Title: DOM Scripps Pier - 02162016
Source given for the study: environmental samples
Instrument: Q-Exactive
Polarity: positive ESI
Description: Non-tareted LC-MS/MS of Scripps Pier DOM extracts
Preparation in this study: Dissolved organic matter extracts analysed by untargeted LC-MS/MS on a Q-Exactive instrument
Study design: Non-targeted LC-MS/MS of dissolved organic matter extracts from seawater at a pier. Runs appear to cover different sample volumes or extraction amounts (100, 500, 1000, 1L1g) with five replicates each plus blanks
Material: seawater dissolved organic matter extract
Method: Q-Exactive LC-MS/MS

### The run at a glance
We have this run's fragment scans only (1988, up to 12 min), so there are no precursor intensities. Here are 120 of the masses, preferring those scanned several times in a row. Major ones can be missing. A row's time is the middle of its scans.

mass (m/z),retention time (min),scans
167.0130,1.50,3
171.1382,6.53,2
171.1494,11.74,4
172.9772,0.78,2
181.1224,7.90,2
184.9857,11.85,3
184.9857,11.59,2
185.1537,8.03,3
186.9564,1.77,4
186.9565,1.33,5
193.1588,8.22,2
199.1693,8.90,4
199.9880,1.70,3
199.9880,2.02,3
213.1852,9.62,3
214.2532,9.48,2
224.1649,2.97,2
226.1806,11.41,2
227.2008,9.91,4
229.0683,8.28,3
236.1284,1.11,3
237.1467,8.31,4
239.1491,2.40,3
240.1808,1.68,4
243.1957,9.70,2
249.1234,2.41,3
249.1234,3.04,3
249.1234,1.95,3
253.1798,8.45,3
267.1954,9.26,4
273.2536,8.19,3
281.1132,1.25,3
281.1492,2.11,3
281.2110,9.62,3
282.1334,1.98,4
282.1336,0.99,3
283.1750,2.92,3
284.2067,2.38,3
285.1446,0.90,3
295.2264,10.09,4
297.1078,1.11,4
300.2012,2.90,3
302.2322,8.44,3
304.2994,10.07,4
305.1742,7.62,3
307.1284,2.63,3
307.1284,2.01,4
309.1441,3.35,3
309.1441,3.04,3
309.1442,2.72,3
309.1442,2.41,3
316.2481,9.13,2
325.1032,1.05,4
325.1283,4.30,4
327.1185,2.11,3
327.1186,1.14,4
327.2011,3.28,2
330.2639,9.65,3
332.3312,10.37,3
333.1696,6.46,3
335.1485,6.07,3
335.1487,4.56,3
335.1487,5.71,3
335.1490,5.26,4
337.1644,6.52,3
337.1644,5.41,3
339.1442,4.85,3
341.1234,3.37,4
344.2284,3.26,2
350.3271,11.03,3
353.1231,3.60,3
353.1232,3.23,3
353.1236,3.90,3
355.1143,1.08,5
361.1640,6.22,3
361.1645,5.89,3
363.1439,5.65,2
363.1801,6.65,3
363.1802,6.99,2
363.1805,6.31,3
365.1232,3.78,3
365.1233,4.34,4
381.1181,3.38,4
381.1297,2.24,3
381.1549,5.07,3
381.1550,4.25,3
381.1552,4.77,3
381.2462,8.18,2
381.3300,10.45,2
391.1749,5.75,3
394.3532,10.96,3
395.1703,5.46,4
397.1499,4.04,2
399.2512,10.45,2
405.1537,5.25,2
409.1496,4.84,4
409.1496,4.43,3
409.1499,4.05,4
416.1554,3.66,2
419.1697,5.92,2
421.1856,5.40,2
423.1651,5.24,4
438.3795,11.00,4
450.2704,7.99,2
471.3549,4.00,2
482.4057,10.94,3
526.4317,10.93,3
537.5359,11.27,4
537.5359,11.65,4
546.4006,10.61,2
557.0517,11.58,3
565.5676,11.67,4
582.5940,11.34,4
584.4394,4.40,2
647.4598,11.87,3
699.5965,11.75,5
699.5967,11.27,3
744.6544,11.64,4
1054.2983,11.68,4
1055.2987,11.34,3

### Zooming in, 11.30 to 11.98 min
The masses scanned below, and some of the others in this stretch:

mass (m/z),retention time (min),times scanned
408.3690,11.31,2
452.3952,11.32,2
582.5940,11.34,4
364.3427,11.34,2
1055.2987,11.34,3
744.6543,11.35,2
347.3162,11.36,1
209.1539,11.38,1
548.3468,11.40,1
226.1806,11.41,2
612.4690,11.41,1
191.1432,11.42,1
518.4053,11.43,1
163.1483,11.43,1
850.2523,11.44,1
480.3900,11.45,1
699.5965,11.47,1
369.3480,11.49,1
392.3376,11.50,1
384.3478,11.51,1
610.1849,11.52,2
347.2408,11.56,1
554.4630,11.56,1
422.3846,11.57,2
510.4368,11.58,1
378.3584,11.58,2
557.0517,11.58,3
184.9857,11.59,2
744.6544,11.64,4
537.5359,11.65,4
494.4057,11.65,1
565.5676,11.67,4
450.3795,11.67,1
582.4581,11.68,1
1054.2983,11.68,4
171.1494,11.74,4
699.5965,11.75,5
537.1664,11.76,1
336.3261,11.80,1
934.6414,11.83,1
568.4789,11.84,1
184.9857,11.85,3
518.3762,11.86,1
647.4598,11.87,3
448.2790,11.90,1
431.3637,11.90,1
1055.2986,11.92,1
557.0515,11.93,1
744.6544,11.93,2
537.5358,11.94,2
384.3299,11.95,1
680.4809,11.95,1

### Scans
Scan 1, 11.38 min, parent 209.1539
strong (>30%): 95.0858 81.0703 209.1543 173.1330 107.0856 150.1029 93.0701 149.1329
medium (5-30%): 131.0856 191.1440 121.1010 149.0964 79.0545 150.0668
Composition C13H21O2+; not identified further. (p = 1.00).
Peak assignments:
- m/z 79.0545 C6H7+
- m/z 81.0703 C6H9+
- m/z 93.0701 C7H9+
- m/z 95.0858 C7H11+
- m/z 107.0856 C8H11+
- m/z 121.1010 C9H13+
- m/z 131.0856 C10H11+
- m/z 149.0964 C10H13O+
- m/z 149.1329 C11H17+
- m/z 173.1330 C13H17+
- m/z 191.1440 C13H19O+
- m/z 209.1543 precursor

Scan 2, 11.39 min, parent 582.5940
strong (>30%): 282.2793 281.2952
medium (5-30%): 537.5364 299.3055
[M+NH4]+ of C36H72N2O2; a weak lead is N-[2-(hexadecanoylamino)ethyl]octadecanamide, CCCCCCCCCCCCCCCCCC(=O)NCCNC(=O)CCCCCCCCCCCCCCC or something close to it. (p = 0.65).
Peak assignments:
- m/z 281.2952 C18H37N2+
- m/z 282.2793 C18H36NO+
- m/z 299.3055 C18H39N2O+
- m/z 537.5364 C34H69N2O2+

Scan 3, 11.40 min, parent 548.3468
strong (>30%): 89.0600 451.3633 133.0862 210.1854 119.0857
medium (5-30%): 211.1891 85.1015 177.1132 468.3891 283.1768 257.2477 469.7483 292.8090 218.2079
Composition C24H54NO10S+; not identified further. (p = 0.99). Class: Organic sulfuric acids and derivatives.
Peak assignments:
- m/z 85.1015 C6H13+
- m/z 89.0600 C4H9O2+
- m/z 119.0857 C9H11+
- m/z 133.0862 C6H13O3+
- m/z 177.1132 C8H17O4+
- m/z 210.1854 C13H24NO+
- m/z 257.2477 C16H33O2+
- m/z 283.1768 C12H27O7+
- m/z 451.3633 C24H51O7+

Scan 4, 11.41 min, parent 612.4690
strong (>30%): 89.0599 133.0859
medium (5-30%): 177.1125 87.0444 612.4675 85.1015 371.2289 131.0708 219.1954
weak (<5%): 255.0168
Likely formula C31H62O10 ([M+NH4]+, ion C31H66NO10+). (p = 0.81).
Peak assignments:
- m/z 85.1015 C6H13+
- m/z 87.0444 C4H7O2+
- m/z 89.0599 C4H9O2+
- m/z 131.0708 C6H11O3+
- m/z 133.0859 C6H13O3+
- m/z 177.1125 C8H17O4+
- m/z 219.1954 C12H27O3+
- m/z 371.2289 C16H35O9+
- m/z 612.4675 precursor

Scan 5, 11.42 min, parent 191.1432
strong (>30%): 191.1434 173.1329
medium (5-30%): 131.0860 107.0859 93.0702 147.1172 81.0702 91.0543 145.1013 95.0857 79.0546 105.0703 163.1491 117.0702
Composition C13H19O+; not identified further. (p = 1.00).
Peak assignments:
- m/z 79.0546 C6H7+
- m/z 81.0702 C6H9+
- m/z 91.0543 C7H7+
- m/z 93.0702 C7H9+
- m/z 95.0857 C7H11+
- m/z 105.0703 C8H9+
- m/z 107.0859 C8H11+
- m/z 117.0702 C9H9+
- m/z 131.0860 C10H11+
- m/z 145.1013 C11H13+
- m/z 147.1172 C11H15+
- m/z 163.1491 C12H19+
- m/z 173.1329 C13H17+
- m/z 191.1434 precursor

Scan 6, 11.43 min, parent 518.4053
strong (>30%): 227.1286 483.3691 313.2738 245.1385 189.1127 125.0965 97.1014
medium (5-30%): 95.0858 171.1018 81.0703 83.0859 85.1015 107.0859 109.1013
Tentative composition C28H56NO7+.
Peak assignments:
- m/z 81.0703 C6H9+
- m/z 83.0859 C6H11+
- m/z 85.1015 C6H13+
- m/z 95.0858 C7H11+
- m/z 97.1014 C7H13+
- m/z 107.0859 C8H11+
- m/z 109.1013 C8H13+
- m/z 125.0965 C8H13O+
- m/z 171.1018 C9H15O3+
- m/z 189.1127 C9H17O4+
- m/z 227.1286 C12H19O4+
- m/z 245.1385 C12H21O5+
- m/z 313.2738 C19H37O3+
- m/z 483.3691 C28H51O6+

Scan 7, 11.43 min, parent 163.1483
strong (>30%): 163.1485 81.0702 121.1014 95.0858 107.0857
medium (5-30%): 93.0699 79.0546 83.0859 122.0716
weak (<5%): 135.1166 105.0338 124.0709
Composition C12H19+; not identified further. (p = 1.00).
Peak assignments:
- m/z 79.0546 C6H7+
- m/z 81.0702 C6H9+
- m/z 83.0859 C6H11+
- m/z 93.0699 C7H9+
- m/z 95.0858 C7H11+
- m/z 107.0857 C8H11+
- m/z 121.1014 C9H13+
- m/z 135.1166 C10H15+
- m/z 163.1485 precursor

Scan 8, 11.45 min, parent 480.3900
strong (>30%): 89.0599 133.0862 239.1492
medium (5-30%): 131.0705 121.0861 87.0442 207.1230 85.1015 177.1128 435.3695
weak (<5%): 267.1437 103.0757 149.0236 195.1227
Tentative composition C25H54NO7+. (p = 0.66).
Peak assignments:
- m/z 85.1015 C6H13+
- m/z 87.0442 C4H7O2+
- m/z 103.0757 C5H11O2+
- m/z 121.0861 C5H13O3+
- m/z 131.0705 C6H11O3+
- m/z 207.1230 C9H19O5+
- m/z 239.1492 C10H23O6+
- m/z 267.1437 C11H23O7+
- m/z 435.3695 C24H51O6+

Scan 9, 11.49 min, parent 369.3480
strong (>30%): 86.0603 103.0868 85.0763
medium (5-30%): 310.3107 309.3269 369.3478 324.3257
Likely formula C22H44N2O2 ([M+H]+, ion C22H45N2O2+). (p = 0.98).
Candidates for C22H44N2O2 [M+H]+, with the chance of each:
- CCCCCCCCCCCCCCCCCC(=O)NCCNC(C)=O (in silico) 17%
- something else 83%
Peak assignments:
- m/z 85.0763 C4H9N2+
- m/z 86.0603 C4H8NO+
- m/z 103.0868 C4H11N2O+
- m/z 309.3269 C20H41N2+
- m/z 310.3107 C20H40NO+
- m/z 324.3257 C21H42NO+
- m/z 369.3478 precursor

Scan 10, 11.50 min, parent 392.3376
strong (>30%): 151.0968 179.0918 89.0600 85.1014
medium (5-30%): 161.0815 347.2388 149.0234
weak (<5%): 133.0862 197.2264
Tentative composition C21H46NO5+. (p = 0.67).
Peak assignments:
- m/z 85.1014 C6H13+
- m/z 151.0968 C6H15O4+
- m/z 161.0815 C7H13O4+
- m/z 179.0918 C7H15O5+
- m/z 197.2264 C14H29+

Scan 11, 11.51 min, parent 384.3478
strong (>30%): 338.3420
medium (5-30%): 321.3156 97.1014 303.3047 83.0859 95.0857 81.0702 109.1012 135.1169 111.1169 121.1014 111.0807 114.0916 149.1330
Likely formula C23H45NO3 ([M+H]+, ion C23H46NO3+). (p = 0.98).
Candidates for C23H45NO3 [M+H]+, with the chance of each:
- 23-amino-23-oxotricosanoic acid, NC(=O)CCCCCCCCCCCCCCCCCCCCCC(=O)O 14%
- something else 86%
Peak assignments:
- m/z 81.0702 C6H9+
- m/z 83.0859 C6H11+
- m/z 95.0857 C7H11+
- m/z 97.1014 C7H13+
- m/z 109.1012 C8H13+
- m/z 111.0807 C7H11O+
- m/z 111.1169 C8H15+
- m/z 114.0916 C6H12NO+
- m/z 121.1014 C9H13+
- m/z 135.1169 C10H15+
- m/z 149.1330 C11H17+
- m/z 303.3047 C22H39+
- m/z 321.3156 C22H41O+
- m/z 338.3420 C22H44NO+

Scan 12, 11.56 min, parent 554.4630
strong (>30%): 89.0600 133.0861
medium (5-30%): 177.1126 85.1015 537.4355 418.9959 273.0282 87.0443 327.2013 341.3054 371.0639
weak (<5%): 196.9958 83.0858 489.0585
[M+NH4]+ of C29H60O8; a weak lead is CCCCCCCCCCCCCCCOCCOCCOCCOCCOCCOCCOCCO or something close to it. (p = 0.51). Class: Organooxygen compounds.
Candidates for C29H60O8 [M+NH4]+, with the chance of each:
- CCCCCCCCCCCCCCCOCCOCCOCCOCCOCCOCCOCCO 42%
- something else 58%
Peak assignments:
- m/z 83.0858 C6H11+
- m/z 85.1015 C6H13+
- m/z 87.0443 C4H7O2+
- m/z 327.2013 C14H31O8+
- m/z 537.4355 C29H61O8+

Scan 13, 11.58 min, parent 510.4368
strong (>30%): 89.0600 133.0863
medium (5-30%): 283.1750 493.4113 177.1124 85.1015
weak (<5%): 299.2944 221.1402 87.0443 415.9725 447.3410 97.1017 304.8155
Likely formula C27H56O7 ([M+NH4]+, ion C27H60NO7+). (p = 0.98). Class: Organooxygen compounds.
Candidates for C27H56O7 [M+NH4]+, with the chance of each:
- CCCCCCCCCCCCCCCOCCOCCOCCOCCOCCOCCO 50%
- something else 50%
Peak assignments:
- m/z 85.1015 C6H13+
- m/z 283.1750 C12H27O7+
- m/z 493.4113 C27H57O7+

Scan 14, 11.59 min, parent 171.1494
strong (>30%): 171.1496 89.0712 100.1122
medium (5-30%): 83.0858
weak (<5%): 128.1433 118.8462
Likely formula C9H18N2O ([M+H]+, ion C9H19N2O+). (p = 0.98).
Candidates for C9H18N2O [M+H]+, with the chance of each:
- 1-Cyclohexyl-3-ethylurea, CCNC(=O)NC1CCCCC1 24%
- 2-amino-N-cyclohexylpropanamide, CC(N)C(=O)NC1CCCCC1 7%
- something else 69%
Peak assignments:
- m/z 83.0858 C6H11+
- m/z 89.0712 C3H9N2O+
- m/z 100.1122 C6H14N+
- m/z 171.1496 precursor

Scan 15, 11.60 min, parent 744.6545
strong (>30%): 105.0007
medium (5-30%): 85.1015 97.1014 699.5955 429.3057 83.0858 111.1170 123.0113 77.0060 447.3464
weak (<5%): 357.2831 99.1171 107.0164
Formula candidates: C44H90NO5S+ 0.24. Losses from the precursor: C2H7N to 699.5955. Low-mass fragments fit 111.1170 C8H15+, 97.1014 C7H13+, 85.1015 C6H13+, 83.0858 C6H11+.

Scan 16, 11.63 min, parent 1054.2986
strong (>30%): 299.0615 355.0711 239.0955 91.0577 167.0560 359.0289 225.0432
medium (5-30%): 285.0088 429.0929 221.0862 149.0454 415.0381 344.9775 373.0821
Likely siloxane background ion. (p = 0.95)

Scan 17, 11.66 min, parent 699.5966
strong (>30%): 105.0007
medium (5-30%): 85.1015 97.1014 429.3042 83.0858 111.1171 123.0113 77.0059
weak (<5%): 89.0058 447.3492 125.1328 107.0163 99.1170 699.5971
Tentative composition C42H83O5S+. (p = 0.58).
Candidates for C42H82O5S [M+H]+, with the chance of each:
- octadecyl 3-(3-octadecoxy-3-oxopropyl)sulfinylpropanoate, CCCCCCCCCCCCCCCCCCOC(=O)CCS(=O)CCC(=O)OCCCCCCCCCCCCCCCCCC 23%
- CC(C)CCCCCCCCCCCCCCCOC(=O)CC[S+]([O-])CCC(=O)OCCCCCCCCCCCCCCCC(C)C (in silico) 3%
- something else 74%
Peak assignments:
- m/z 77.0059 C2H5OS+
- m/z 83.0858 C6H11+
- m/z 85.1015 C6H13+
- m/z 89.0058 C3H5OS+
- m/z 97.1014 C7H13+
- m/z 105.0007 C3H5O2S+
- m/z 111.1171 C8H15+
- m/z 123.0113 C3H7O3S+
- m/z 429.3042 C24H45O4S+
- m/z 447.3492 C25H51O4S+
- m/z 699.5971 precursor

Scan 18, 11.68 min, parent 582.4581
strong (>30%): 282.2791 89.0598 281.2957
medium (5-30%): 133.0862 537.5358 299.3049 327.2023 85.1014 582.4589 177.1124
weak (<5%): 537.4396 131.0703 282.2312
Tentative composition C30H64NO9+. This scan alone may not settle the call. (p = 0.81).
Peak assignments:
- m/z 85.1014 C6H13+
- m/z 89.0598 C4H9O2+
- m/z 133.0862 C6H13O3+
- m/z 177.1124 C8H17O4+
- m/z 282.2791 C18H36NO+
- m/z 327.2023 C14H31O8+
- m/z 582.4589 precursor

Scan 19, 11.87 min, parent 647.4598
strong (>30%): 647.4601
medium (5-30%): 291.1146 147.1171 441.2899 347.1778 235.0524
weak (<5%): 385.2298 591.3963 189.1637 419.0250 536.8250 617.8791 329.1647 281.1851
Tentatively Irgafos 168, CC(C)(C)c1ccc(OP(Oc2ccc(C(C)(C)C)cc2C(C)(C)C)Oc2ccc(C(C)(C)C)cc2C(C)(C)C)c(C(C)(C)C)c1 (C42H63O3P, [M+H]+). (p = 0.61). Class: Benzene and substituted derivatives.
Candidates for C42H63O3P [M+H]+, with the chance of each:
- Irgafos 168, CC(C)(C)c1ccc(OP(Oc2ccc(C(C)(C)C)cc2C(C)(C)C)Oc2ccc(C(C)(C)C)cc2C(C)(C)C)c(C(C)(C)C)c1 61%
- tris(3,5-ditert-butylphenyl) phosphite, CC(C)(C)c1cc(OP(Oc2cc(C(C)(C)C)cc(C(C)(C)C)c2)Oc2cc(C(C)(C)C)cc(C(C)(C)C)c2)cc(C(C)(C)C)c1 4%
- something else 35%
Peak assignments:
- m/z 147.1171 C11H15+
- m/z 189.1637 C14H21+
- m/z 235.0524 C12H12O3P+
- m/z 291.1146 C16H20O3P+
- m/z 347.1778 C20H28O3P+
- m/z 591.3963 C38H56O3P+
- m/z 647.4601 precursor

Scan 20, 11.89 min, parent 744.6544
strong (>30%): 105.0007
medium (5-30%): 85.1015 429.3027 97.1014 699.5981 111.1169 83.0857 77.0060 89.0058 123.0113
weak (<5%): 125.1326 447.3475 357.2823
Tentative composition C44H90NO5S+. (p = 0.51).
Peak assignments:
- m/z 77.0060 C2H5OS+
- m/z 83.0857 C6H11+
- m/z 85.1015 C6H13+
- m/z 89.0058 C3H5OS+
- m/z 97.1014 C7H13+
- m/z 105.0007 C3H5O2S+
- m/z 111.1169 C8H15+
- m/z 123.0113 C3H7O3S+
- m/z 699.5981 C42H83O5S+

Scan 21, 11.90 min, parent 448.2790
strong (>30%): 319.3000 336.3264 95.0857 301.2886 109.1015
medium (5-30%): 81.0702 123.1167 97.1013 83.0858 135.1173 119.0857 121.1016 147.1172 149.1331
Low-mass fragments fit 149.1331 C11H17+, 147.1172 C11H15+, 135.1173 C10H15+, 123.1167 C9H15+, 121.1016 C9H13+, 119.0857 C9H11+, 109.1015 C8H13+, 97.1013 C7H13+, 95.0857 C7H11+, 83.0858 C6H11+, 81.0702 C6H9+.

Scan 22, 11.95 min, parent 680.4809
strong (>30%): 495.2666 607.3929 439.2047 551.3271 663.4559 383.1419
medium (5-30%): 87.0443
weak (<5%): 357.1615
[M+NH4]+ of C42H63O4P, probably Tris(2,4-di-tert-butylphenyl)phosphate, CC(C)(C)c1ccc(OP(=O)(Oc2ccc(C(C)(C)C)cc2C(C)(C)C)Oc2ccc(C(C)(C)C)cc2C(C)(C)C)c(C(C)(C)C)c1. (p = 0.84). Class: Organic phosphoric acids and derivatives.
Candidates for C42H63O4P [M+NH4]+, with the chance of each:
- Tris(2,4-di-tert-butylphenyl)phosphate, CC(C)(C)c1ccc(OP(=O)(Oc2ccc(C(C)(C)C)cc2C(C)(C)C)Oc2ccc(C(C)(C)C)cc2C(C)(C)C)c(C(C)(C)C)c1 84%
- something else 16%
Peak assignments:
- m/z 357.1615 C21H26O3P+
- m/z 383.1419 C22H24O4P+
- m/z 439.2047 C26H32O4P+
- m/z 495.2666 C30H40O4P+
- m/z 551.3271 C34H48O4P+
- m/z 607.3929 C38H56O4P+
- m/z 663.4559 C42H64O4P+

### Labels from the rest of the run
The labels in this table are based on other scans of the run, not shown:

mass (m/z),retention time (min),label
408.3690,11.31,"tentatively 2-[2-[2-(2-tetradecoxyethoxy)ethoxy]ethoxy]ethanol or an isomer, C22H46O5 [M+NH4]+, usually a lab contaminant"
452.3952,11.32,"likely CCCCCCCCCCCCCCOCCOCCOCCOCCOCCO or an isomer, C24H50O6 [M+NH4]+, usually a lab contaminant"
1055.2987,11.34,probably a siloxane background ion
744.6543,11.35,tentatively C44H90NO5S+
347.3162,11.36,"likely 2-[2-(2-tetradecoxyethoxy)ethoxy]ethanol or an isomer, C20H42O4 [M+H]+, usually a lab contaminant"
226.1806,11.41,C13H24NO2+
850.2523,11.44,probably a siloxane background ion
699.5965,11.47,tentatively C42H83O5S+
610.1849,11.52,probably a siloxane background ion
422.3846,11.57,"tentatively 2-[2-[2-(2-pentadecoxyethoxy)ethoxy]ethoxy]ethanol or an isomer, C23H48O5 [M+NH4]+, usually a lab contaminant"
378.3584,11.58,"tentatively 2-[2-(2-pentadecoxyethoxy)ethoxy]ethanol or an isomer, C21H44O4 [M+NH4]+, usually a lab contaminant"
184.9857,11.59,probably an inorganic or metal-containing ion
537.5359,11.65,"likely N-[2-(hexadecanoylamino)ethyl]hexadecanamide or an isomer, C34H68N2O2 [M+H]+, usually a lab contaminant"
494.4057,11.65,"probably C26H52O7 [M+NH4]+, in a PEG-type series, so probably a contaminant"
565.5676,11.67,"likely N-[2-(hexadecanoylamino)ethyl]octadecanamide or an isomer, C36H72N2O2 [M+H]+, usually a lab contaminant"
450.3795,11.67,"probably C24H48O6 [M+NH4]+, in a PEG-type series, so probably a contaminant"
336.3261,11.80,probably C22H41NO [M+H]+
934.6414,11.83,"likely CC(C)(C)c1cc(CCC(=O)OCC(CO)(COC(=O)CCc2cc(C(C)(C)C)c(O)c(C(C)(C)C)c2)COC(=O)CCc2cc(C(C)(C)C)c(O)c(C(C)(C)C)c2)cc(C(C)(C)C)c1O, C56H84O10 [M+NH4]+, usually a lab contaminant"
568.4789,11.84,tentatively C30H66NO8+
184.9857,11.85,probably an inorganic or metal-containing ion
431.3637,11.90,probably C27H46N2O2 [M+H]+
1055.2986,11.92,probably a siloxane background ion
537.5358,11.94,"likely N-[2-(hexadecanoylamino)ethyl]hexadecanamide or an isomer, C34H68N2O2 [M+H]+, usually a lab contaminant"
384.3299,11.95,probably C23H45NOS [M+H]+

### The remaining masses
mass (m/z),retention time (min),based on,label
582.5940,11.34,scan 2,"tentatively N-[2-(hexadecanoylamino)ethyl]octadecanamide or an isomer, C36H72N2O2 [M+NH4]+, usually a lab contaminant"
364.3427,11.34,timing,"probably [M+NH4]+ of the molecule that gives 347.3162 (likely 2-[2-(2-tetradecoxyethoxy)ethoxy]ethanol or an isomer), usually a lab contaminant"
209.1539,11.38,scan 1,C13H21O2+
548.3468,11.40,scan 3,C24H54NO10S+
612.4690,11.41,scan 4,probably C31H62O10 [M+NH4]+
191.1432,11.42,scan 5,C13H19O+
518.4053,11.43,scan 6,tentatively C28H56NO7+
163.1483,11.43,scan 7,C12H19+
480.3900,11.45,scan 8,tentatively C25H54NO7+
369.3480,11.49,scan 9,probably C22H44N2O2 [M+H]+
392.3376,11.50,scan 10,tentatively C21H46NO5+
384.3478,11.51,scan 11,probably C23H45NO3 [M+H]+
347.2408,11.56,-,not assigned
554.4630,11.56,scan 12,"tentatively CCCCCCCCCCCCCCCOCCOCCOCCOCCOCCOCCOCCO or an isomer, C29H60O8 [M+NH4]+, usually a lab contaminant"
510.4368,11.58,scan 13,"probably C27H56O7 [M+NH4]+, in a PEG-type series, so probably a contaminant"
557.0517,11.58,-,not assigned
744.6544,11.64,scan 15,not assigned
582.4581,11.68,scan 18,"tentatively C30H64NO9+, in a PEG-type series, so probably a contaminant"
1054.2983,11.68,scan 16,probably a siloxane background ion
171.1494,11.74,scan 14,probably C9H18N2O [M+H]+
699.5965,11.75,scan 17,tentatively C42H83O5S+
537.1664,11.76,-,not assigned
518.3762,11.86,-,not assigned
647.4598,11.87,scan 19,"tentatively Irgafos 168, C42H63O3P [M+H]+, usually a lab contaminant"
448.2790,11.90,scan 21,not assigned
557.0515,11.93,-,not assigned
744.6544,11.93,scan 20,tentatively C44H90NO5S+
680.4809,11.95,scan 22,"likely Tris(2,4-di-tert-butylphenyl)phosphate, C42H63O4P [M+NH4]+, usually a lab contaminant"

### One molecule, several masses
- At 11.36 min, 2 masses probably come from one molecule, likely 2-[2-(2-tetradecoxyethoxy)ethoxy]ethanol or an isomer (C20H42O4), usually a lab contaminant: 347.3162 [M+H]+ and 364.3427 [M+NH4]+.